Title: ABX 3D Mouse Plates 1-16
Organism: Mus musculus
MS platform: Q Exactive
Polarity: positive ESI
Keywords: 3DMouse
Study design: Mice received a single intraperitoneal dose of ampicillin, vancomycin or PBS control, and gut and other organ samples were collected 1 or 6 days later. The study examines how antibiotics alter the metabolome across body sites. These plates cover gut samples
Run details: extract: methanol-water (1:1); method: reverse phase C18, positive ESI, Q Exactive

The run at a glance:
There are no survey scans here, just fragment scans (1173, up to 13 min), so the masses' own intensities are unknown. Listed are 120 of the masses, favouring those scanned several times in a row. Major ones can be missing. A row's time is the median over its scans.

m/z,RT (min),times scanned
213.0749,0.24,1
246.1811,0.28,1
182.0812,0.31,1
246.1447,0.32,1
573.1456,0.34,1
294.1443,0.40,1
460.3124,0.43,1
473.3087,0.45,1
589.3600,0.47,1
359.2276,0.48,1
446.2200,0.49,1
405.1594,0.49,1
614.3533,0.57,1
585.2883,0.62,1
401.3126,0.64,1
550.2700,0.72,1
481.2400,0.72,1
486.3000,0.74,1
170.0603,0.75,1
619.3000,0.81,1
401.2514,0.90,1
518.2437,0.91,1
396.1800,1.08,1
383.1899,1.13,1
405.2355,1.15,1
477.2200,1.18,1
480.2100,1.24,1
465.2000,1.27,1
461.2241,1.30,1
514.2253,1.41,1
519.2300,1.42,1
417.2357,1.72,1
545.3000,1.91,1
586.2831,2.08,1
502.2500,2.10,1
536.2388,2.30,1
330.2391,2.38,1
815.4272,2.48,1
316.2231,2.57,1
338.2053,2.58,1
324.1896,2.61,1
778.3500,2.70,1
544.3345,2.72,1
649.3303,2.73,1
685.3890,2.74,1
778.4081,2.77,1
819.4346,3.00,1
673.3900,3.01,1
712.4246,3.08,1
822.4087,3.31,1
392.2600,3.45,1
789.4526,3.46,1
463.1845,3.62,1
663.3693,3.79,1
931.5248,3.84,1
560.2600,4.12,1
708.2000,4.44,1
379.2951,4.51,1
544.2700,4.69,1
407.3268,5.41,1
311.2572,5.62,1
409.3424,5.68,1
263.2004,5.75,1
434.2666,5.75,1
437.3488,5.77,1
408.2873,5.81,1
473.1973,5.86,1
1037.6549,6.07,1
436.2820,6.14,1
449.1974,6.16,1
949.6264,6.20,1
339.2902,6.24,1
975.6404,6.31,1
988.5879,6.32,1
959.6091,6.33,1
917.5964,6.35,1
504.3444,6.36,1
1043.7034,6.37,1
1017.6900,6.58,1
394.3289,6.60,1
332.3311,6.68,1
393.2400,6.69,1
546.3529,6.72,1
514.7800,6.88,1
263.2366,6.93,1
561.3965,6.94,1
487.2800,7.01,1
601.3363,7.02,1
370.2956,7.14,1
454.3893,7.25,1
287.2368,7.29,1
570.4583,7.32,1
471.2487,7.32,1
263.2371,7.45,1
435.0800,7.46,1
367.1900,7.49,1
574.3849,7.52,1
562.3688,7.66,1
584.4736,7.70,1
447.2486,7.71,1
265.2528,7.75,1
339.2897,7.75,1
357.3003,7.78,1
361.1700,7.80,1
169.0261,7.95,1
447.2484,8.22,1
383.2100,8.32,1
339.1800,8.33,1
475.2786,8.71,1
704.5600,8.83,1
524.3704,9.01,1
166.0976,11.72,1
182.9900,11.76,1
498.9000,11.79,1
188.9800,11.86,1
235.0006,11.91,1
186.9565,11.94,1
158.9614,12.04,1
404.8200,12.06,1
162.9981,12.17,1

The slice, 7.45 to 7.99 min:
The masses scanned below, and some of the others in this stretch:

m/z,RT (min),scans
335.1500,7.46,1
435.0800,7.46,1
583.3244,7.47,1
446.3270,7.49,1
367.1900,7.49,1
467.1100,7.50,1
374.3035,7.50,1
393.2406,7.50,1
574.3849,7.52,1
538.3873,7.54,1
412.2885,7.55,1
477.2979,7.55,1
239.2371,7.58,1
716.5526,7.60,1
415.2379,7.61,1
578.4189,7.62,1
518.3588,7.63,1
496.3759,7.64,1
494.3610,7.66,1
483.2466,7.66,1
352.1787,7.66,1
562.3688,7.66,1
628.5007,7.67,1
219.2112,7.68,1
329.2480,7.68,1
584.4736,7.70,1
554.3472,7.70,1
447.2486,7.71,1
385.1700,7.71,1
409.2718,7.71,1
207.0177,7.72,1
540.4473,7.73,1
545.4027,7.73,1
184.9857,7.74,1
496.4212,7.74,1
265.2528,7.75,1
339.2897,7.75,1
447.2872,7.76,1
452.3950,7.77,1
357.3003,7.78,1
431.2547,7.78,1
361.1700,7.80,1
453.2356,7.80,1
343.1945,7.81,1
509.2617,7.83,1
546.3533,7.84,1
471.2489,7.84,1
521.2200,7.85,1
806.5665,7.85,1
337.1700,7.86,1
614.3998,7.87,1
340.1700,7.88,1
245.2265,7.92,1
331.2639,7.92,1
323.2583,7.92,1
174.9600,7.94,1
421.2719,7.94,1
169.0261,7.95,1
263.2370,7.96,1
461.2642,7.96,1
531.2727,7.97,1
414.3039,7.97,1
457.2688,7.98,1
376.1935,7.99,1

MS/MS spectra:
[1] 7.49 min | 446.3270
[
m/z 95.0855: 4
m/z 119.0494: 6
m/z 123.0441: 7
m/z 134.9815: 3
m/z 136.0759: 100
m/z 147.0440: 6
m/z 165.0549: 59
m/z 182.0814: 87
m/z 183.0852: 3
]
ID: The ion is C27H44NO4+.

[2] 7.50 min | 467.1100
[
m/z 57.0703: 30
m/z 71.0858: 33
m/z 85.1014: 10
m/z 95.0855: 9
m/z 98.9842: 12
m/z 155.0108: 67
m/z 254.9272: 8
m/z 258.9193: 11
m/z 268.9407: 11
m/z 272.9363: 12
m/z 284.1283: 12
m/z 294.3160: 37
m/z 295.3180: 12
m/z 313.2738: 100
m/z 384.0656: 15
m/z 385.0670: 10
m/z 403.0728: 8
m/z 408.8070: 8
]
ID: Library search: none. Formula: undetermined. Small ions: 95.0855 C7H11+, 85.1014 C6H13+, 71.0858 C5H11+, 57.0703 C4H9+.

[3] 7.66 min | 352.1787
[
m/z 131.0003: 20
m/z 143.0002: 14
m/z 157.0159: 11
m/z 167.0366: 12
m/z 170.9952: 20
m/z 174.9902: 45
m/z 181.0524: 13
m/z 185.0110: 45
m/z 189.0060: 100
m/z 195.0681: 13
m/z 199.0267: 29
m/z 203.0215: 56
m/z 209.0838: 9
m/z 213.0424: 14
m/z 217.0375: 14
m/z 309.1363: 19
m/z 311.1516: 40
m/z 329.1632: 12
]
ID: Likely metal adduct ion.

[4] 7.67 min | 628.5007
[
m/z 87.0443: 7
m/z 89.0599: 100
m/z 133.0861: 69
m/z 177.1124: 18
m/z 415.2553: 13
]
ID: Assigned ions: 133.0861 C6H13O3+, 89.0599 C4H9O2+. [M+NH4]+ of C32H66O10; a weak lead is CCCCCCCCCCCCCCOCCOCCOCCOCCOCCOCCOCCOCCOCCO or something close to it.

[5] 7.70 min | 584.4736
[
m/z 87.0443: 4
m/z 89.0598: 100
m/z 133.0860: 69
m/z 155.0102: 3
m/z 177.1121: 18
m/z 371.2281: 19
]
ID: [M+NH4]+ of C30H62O9; a weak lead is CCCCCCCCCCCCCCOCCOCCOCCOCCOCCOCCOCCOCCO or something close to it.

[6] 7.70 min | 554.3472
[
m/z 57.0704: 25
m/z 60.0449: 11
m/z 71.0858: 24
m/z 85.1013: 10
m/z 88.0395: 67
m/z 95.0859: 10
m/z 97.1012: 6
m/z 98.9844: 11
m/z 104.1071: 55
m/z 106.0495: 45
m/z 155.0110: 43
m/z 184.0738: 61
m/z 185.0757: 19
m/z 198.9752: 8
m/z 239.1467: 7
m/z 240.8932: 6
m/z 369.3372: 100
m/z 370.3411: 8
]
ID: Tentatively the lipid LPS 20:0 (C26H52NO9P, [M+H]+).

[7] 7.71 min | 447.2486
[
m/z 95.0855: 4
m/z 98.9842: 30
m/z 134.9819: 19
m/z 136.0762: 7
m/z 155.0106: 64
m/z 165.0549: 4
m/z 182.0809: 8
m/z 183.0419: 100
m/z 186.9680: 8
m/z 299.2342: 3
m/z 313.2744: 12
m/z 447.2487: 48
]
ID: [M+Na]+ of C20H41O7P; a weak lead is CCCCCCCCCCCCCCCC(=O)OCC(O)COP(=O)(O)OC or something close to it. This scan alone may not settle the call.

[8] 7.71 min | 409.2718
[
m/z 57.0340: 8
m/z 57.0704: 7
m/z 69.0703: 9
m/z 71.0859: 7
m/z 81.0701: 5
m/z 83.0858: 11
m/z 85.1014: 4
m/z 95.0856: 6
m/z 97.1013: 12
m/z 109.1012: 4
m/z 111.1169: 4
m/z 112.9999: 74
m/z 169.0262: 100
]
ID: Fragments: 169.0262 C4H10O5P+, 112.9999 CH6O4P+, 97.1013 C7H13+, 83.0858 C6H11+. C20H42O6P+; most likely C20H41O6P as [M+H]+. No structure assigned.
Possible structures for C20H41O6P [M+H]+ (probability): CCCCCCCCCCCCCCCC1OCC(COP(=O)(O)OC)O1 (in silico) (0.19); something else (0.81)

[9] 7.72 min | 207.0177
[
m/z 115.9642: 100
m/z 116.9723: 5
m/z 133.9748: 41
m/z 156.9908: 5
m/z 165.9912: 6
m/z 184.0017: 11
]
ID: Likely inorganic or metal-containing ion. This scan alone may not settle the call.

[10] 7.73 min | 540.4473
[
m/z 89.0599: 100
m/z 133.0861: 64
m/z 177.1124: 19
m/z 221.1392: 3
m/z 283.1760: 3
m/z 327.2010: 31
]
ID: [M+NH4]+ of C28H58O8; a weak lead is CCCCCCCCCCCCCCOCCOCCOCCOCCOCCOCCOCCO or something close to it.

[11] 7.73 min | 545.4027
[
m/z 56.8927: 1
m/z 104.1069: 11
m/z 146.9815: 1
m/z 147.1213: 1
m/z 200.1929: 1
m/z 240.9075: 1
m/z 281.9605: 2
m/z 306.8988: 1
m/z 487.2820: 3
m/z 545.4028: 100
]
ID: Appears at about the same time as scan 10, and together they fit one molecule, C28H58O8, as [M+NH4]+ there and [M+Na]+ here. The ion is then C28H58NaO8+.

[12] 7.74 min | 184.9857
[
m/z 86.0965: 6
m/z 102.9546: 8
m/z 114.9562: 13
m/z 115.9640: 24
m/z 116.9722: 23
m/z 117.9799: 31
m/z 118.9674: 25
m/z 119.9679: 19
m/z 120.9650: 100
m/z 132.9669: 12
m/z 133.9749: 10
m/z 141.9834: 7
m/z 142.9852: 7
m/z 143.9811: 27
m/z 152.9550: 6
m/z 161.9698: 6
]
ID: Likely inorganic or metal-containing ion.

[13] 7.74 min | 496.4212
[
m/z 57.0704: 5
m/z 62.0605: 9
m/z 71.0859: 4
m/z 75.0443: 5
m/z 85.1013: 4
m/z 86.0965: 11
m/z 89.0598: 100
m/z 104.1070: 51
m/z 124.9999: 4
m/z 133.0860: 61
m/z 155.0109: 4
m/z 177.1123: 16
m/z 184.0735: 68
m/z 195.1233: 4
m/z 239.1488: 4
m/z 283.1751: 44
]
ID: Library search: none. Formula: undetermined. Small ions: 133.0860 C6H13O3+, 104.1070 C5H14NO+, 89.0598 C4H9O2+, 86.0965 C5H12N+, 62.0605 C2H8NO+.

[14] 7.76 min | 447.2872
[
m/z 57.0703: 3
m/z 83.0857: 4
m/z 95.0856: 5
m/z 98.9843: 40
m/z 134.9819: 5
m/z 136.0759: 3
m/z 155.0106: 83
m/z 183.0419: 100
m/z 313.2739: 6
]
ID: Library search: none. Ranked ion formulas (unconfirmed): C23H44O6P+ 0.66. If right, neutral C23H43O6P, [M+H]+. If C23H44O6P+: peaks explained: 183.0419 C5H12O5P+, 155.0106 C3H8O5P+.

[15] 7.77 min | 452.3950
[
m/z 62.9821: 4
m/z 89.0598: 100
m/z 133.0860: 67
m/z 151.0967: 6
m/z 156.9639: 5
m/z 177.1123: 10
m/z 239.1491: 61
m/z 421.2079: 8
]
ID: [M+NH4]+ of C24H50O6; probably CCCCCCCCCCCCCCOCCOCCOCCOCCOCCO or a near isomer.

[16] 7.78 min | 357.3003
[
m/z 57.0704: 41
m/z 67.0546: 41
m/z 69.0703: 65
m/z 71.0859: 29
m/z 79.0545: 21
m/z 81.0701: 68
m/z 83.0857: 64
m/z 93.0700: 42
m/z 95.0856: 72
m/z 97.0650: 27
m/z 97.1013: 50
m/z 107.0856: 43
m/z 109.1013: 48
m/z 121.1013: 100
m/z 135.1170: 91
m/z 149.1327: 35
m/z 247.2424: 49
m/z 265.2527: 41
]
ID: Fragments: 135.1170 C10H15+, 121.1013 C9H13+, 95.0856 C7H11+, 83.0857 C6H11+, 81.0701 C6H9+, 69.0703 C5H9+. Tentatively the lipid MG 18:1 (C21H40O4, [M+H]+).

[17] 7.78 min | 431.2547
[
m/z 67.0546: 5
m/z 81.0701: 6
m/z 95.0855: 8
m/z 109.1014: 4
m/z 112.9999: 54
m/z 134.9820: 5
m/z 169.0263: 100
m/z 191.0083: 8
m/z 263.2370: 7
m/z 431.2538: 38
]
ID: Appears at about the same time as scan 8, and the two masses fit one molecule, C20H41O6P, as [M+H]+ there and [M+Na]+ here. So this ion is probably C20H41NaO6P+.

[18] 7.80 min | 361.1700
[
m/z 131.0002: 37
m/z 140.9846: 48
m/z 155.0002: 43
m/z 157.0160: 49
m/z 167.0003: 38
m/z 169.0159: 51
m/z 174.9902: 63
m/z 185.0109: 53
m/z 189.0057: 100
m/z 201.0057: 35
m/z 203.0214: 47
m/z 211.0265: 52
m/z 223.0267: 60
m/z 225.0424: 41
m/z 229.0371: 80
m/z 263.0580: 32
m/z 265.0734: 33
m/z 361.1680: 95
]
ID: Probably not a sample metabolite as such: nickel adduct ion, NiC17H35O2S+.

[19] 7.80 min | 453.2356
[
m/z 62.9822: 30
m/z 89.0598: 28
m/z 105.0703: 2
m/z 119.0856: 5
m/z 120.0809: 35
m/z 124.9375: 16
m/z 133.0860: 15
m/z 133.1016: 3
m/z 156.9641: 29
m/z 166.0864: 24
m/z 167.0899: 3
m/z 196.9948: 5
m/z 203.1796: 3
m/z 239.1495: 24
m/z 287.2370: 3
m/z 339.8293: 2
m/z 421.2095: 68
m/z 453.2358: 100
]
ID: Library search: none. Formula: undetermined. Precursor loses CH4O to 421.2095. Small ions: 133.0860 C6H13O3+, 120.0809 C8H10N+, 119.0856 C9H11+, 89.0598 C4H9O2+.

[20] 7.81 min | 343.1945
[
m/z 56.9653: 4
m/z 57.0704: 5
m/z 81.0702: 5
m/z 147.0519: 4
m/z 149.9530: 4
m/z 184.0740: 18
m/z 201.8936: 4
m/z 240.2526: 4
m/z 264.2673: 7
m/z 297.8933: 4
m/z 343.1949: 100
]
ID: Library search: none. Formula: undetermined. Small ions: 81.0702 C6H9+, 57.0704 C4H9+.

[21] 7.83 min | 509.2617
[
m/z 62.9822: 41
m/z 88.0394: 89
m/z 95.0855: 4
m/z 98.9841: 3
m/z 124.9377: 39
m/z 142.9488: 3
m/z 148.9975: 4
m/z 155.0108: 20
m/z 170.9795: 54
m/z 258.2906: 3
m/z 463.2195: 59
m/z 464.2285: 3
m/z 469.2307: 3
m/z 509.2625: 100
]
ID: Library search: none. Formula: undetermined. Precursor loses C2H6O to 463.2195. Small ions: 88.0394 C3H6NO2+.

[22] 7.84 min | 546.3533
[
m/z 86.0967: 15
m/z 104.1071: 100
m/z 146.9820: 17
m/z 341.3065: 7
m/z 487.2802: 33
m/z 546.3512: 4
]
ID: C26H54NNaO7P+; most likely C26H54NO7P as [M+Na]+. No structure assigned.

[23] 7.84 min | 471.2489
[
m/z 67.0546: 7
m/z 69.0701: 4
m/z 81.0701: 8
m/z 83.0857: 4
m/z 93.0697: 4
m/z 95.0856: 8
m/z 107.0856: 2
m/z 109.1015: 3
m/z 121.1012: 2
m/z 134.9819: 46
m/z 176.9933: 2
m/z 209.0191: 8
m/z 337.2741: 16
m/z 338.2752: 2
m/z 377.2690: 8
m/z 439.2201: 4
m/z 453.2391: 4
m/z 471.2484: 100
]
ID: Assigned product ions: 337.2741 C21H37O3+, 209.0191 C4H11NaO6P+, 134.9819 CH5NaO4P+, 81.0701 C6H9+. [M+Na]+ of C22H41O7P; a weak lead is CCCCCC=CCC=CCCCCCCCC(=O)OCC(O)COP(=O)(O)OC or something close to it.

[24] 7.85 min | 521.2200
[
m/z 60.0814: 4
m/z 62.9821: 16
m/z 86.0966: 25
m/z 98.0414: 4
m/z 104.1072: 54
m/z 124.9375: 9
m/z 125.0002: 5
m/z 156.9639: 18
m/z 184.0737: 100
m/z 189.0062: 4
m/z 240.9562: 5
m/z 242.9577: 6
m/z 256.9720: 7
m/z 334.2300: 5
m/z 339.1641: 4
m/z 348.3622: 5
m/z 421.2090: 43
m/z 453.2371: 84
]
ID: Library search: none. Formula: undetermined. Small ions: 104.1072 C5H14NO+, 86.0966 C5H12N+.

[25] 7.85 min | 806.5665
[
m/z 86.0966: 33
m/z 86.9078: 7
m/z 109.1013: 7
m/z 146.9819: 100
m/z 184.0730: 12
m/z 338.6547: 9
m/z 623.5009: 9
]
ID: Assigned product ions: 146.9819 C2H5NaO4P+, 109.1013 C8H13+, 86.0966 C5H12N+. Tentative composition C44H82NNaO8P+.

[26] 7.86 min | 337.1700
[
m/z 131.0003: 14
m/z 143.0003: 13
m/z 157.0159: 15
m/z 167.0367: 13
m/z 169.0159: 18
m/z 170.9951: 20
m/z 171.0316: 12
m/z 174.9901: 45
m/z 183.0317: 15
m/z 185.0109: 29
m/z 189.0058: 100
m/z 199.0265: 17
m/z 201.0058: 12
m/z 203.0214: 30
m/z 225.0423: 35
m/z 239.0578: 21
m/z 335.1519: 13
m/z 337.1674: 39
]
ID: Probably not a sample metabolite as such: nickel adduct ion, NiC15H35O2S+.

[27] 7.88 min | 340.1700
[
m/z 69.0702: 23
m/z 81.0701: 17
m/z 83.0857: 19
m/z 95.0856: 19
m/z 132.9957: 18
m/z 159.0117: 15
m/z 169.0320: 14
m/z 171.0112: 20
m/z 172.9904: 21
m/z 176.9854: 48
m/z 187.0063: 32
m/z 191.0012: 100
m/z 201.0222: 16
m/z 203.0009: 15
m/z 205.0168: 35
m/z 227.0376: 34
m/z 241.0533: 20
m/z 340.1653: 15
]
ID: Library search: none. Formula: undetermined. Small ions: 95.0856 C7H11+, 83.0857 C6H11+, 81.0701 C6H9+, 69.0702 C5H9+.

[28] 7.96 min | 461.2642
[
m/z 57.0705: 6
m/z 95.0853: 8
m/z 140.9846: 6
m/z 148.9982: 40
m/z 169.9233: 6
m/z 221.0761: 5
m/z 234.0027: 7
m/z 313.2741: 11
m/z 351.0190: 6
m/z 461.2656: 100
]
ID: C21H43NaO7P+; most likely C21H43O7P as [M+Na]+. No structure assigned. Class: Glycerophospholipids.
Possible structures for C21H43O7P [M+Na]+ (probability): CCCCCCCCCCCCCCCC(=O)OCC(O)COP(=O)(OC)OC (0.36); CCCCCCCCCCCCCCCC(=O)OCC(O)COP(=O)(O)OCC (0.20); something else (0.44)

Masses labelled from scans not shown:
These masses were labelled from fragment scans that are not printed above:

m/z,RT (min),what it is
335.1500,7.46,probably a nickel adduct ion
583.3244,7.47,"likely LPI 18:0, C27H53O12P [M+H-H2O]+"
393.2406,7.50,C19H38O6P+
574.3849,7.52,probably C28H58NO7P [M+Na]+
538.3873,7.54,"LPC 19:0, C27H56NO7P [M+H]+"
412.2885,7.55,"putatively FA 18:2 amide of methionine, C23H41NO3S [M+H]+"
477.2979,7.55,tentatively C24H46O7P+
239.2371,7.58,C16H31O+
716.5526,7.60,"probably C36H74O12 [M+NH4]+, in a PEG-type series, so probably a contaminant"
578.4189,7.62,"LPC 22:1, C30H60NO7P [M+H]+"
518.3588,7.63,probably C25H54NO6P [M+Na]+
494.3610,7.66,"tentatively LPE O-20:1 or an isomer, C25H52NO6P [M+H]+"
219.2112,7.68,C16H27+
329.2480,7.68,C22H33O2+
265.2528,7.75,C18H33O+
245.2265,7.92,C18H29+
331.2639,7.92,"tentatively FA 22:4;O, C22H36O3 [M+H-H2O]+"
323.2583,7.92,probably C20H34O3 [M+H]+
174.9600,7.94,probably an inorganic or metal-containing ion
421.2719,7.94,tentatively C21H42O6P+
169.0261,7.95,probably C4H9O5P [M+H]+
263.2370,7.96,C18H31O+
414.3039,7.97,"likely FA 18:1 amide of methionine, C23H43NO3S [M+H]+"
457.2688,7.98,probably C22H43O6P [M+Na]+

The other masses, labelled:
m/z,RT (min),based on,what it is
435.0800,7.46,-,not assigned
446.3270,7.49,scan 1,C27H44NO4+
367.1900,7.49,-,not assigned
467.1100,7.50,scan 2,not assigned
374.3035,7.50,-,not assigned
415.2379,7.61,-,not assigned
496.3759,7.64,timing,probably [M+H]+ of the molecule that gives 518.3588 (C25H54NO6P)
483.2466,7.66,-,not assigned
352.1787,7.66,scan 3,probably a metal adduct ion
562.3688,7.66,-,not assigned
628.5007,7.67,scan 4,"tentatively CCCCCCCCCCCCCCOCCOCCOCCOCCOCCOCCOCCOCCOCCO or an isomer, C32H66O10 [M+NH4]+, usually a lab contaminant"
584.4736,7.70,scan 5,"tentatively CCCCCCCCCCCCCCOCCOCCOCCOCCOCCOCCOCCOCCO or an isomer, C30H62O9 [M+NH4]+, usually a lab contaminant"
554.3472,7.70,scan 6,"tentatively LPS 20:0, C26H52NO9P [M+H]+"
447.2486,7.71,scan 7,"tentatively CCCCCCCCCCCCCCCC(=O)OCC(O)COP(=O)(O)OC or an isomer, C20H41O7P [M+Na]+"
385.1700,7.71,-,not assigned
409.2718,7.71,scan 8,probably C20H41O6P [M+H]+
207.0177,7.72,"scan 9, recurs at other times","probably an inorganic or metal-containing ion (perhaps background, or a peak's tail)"
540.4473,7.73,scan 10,"tentatively CCCCCCCCCCCCCCOCCOCCOCCOCCOCCOCCOCCO or an isomer, C28H58O8 [M+NH4]+, usually a lab contaminant"
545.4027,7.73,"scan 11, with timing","probably [M+Na]+ of the molecule that gives 540.4473 (tentatively CCCCCCCCCCCCCCOCCOCCOCCOCCOCCOCCOCCO or an isomer), usually a lab contaminant"
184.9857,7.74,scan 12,probably an inorganic or metal-containing ion
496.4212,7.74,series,"likely an ethoxylated polymer, in a series with steps of C2H4O"
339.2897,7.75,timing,probably [M+H-H2O]+ of the molecule that gives 357.3003 (tentatively MG 18:1)
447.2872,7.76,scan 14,not assigned
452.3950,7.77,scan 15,"likely CCCCCCCCCCCCCCOCCOCCOCCOCCOCCO or an isomer, C24H50O6 [M+NH4]+, usually a lab contaminant"
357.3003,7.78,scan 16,"tentatively MG 18:1, C21H40O4 [M+H]+"
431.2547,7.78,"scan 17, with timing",probably [M+Na]+ of the molecule that gives 409.2718 (C20H41O6P)
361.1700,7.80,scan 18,probably a nickel adduct ion
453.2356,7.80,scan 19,not assigned
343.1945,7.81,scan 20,not assigned
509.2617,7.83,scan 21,not assigned
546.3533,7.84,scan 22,probably C26H54NO7P [M+Na]+
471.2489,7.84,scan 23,"tentatively CCCCCC=CCC=CCCCCCCCC(=O)OCC(O)COP(=O)(O)OC or an isomer, C22H41O7P [M+Na]+"
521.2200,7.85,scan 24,not assigned
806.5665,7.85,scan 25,tentatively C44H82NNaO8P+
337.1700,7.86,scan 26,probably a nickel adduct ion
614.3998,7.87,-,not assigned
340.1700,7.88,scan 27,not assigned
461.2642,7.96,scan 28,probably C21H43O7P [M+Na]+
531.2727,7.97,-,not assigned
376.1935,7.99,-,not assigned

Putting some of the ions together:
- At 7.63 min, 2 masses probably come from one molecule, C25H54NO6P: 518.3588 [M+Na]+ and 496.3759 [M+H]+.
- At 7.71 min, 2 masses probably come from one molecule, C20H41O6P: 409.2718 [M+H]+ and 431.2547 [M+Na]+.
- At 7.73 min, 2 masses probably come from one molecule, tentatively CCCCCCCCCCCCCCOCCOCCOCCOCCOCCOCCOCCO or an isomer (C28H58O8), usually a lab contaminant: 540.4473 [M+NH4]+ and 545.4027 [M+Na]+.
- At 7.78 min, 2 masses probably come from one molecule, tentatively MG 18:1 (C21H40O4): 357.3003 [M+H]+ and 339.2897 [M+H-H2O]+.